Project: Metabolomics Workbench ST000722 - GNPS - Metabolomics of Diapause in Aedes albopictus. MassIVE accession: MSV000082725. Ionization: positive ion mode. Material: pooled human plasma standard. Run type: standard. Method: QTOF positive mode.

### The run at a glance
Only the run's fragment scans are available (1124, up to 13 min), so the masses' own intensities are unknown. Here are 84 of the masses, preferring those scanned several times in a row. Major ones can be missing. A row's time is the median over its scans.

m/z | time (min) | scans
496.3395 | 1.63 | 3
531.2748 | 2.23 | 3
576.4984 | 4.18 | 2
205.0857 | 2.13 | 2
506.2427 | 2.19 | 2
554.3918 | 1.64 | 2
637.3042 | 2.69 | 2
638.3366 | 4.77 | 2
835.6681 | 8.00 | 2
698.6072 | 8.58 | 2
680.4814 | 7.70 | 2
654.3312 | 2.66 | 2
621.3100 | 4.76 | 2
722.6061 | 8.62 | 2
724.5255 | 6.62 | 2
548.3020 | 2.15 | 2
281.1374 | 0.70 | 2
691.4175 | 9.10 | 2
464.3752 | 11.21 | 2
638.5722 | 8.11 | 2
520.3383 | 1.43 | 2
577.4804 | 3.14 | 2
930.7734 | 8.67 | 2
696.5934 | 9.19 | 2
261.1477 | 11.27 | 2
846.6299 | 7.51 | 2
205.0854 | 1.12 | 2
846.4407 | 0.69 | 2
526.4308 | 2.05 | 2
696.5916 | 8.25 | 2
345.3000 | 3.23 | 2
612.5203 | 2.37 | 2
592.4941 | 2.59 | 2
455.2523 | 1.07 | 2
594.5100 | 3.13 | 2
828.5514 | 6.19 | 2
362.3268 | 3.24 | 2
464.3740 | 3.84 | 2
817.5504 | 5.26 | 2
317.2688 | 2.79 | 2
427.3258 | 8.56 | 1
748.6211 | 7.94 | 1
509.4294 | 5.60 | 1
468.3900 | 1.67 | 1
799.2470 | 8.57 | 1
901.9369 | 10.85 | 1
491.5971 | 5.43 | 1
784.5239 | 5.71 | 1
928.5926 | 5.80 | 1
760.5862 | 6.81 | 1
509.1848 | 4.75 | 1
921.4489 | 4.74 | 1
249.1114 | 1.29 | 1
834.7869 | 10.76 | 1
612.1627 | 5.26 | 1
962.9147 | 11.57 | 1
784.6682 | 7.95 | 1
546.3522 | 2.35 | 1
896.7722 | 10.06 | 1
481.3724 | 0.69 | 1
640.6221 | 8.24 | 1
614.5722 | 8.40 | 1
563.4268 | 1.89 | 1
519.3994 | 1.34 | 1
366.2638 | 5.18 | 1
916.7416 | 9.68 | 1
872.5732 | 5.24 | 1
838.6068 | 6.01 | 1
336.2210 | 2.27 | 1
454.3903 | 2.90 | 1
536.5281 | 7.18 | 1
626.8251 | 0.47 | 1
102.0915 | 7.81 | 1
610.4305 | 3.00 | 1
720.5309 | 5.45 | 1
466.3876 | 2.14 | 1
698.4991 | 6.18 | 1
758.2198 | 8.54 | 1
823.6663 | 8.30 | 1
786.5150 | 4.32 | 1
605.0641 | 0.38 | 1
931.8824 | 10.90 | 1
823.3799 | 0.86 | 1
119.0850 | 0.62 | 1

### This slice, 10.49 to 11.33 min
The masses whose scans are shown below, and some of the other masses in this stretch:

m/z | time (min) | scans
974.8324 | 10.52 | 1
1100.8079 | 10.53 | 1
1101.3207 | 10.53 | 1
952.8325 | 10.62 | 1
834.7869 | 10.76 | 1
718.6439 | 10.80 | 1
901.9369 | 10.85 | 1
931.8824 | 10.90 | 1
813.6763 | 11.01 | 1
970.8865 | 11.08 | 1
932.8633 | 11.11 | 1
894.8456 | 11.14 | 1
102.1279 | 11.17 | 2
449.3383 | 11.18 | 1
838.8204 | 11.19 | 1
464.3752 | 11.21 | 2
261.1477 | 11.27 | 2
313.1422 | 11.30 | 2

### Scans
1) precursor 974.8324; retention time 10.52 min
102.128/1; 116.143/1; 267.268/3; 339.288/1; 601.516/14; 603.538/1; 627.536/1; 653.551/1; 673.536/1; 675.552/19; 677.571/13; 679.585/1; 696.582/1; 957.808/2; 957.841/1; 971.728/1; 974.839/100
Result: Ion formula probably C58H113NNaO8+. Another ion of the same compound would help confirm this. (p = 0.56).
Peak formulas, by exact mass: 116.143 C7H18N+; 267.268 C18H35O+; 601.516 C37H70NaO4+; 627.536 C39H72NaO4+; 673.536 C40H74NaO6+; 675.552 C40H76NaO6+; 957.808 C58H110NaO8+ (loss of NH3); 974.839 C58H113NNaO8+ precursor

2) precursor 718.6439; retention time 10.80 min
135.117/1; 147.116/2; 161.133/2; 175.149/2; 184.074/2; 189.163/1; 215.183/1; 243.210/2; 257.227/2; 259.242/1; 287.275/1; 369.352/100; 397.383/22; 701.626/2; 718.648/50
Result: Likely the lipid CE 22:4 (C49H80O2, [M+NH4]+). (p = 0.71).
Peak formulas, by exact mass: 369.352 C27H45+; 397.383 C29H49+; 718.648 C49H84NO2+ precursor

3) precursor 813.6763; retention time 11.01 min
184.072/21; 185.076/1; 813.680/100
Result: Likely formula C47H93N2O6P ([M+H]+, ion C47H94N2O6P+). (p = 0.89). Likely class: Sphingolipids.
Peak formulas, by exact mass: 184.072 C5H15NO4P+; 813.680 C47H94N2O6P+ precursor

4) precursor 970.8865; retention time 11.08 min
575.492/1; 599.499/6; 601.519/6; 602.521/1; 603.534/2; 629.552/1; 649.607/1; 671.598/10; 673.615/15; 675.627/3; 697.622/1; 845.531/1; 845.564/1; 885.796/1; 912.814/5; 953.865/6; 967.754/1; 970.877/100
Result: Ion formula probably C62H116NO6+.
Peak formulas, by exact mass: 599.499 C39H67O4+; 601.519 C39H69O4+; 603.534 C39H71O4+; 629.552 C41H73O4+; 671.598 C44H79O4+; 673.615 C44H81O4+; 675.627 C44H83O4+; 912.814 C59H108O6+•; 970.877 C62H116NO6+ precursor

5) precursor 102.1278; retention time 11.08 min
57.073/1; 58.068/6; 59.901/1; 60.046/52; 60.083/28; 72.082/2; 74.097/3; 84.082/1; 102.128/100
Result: Ion formula probably C6H16N+. May be an in-source fragment.

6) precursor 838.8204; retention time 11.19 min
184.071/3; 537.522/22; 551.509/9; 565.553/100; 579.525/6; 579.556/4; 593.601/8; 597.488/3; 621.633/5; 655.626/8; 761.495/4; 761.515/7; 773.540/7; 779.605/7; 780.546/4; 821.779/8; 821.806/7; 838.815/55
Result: Ion formula probably C53H108NO5+.
Peak formulas, by exact mass: 537.522 C35H69O3+; 565.553 C37H73O3+; 655.626 C41H83O5+ (loss of C12H25N); 838.815 C53H108NO5+ precursor

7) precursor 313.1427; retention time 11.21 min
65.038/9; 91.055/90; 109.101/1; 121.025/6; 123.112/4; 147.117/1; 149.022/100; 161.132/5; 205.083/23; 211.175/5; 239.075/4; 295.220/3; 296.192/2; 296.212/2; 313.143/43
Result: Fragments with one fitting formula: 91.055 C7H7+, 65.038 C5H5+. Commonly read as 91.055 (benzyl or tropylium), though other structures fit. Formula: undetermined. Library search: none.

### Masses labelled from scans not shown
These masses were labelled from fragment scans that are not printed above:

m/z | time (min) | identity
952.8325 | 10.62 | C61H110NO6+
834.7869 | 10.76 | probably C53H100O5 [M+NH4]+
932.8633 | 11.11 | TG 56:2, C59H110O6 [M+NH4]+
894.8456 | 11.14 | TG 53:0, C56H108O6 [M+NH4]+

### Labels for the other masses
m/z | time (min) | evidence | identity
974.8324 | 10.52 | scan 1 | tentatively C58H113NNaO8+
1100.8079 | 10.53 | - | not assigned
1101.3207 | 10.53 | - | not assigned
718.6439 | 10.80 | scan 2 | likely CE 22:4, C49H80O2 [M+NH4]+
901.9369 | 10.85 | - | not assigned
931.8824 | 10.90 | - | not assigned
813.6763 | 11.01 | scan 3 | probably C47H93N2O6P [M+H]+
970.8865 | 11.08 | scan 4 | tentatively C62H116NO6+
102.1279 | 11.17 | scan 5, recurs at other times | tentatively C6H16N+ (perhaps background, or a peak's tail)
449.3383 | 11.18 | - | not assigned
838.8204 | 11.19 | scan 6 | tentatively C53H108NO5+
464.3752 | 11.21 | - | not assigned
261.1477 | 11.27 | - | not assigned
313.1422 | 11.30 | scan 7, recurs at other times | not assigned (perhaps background, or a peak's tail)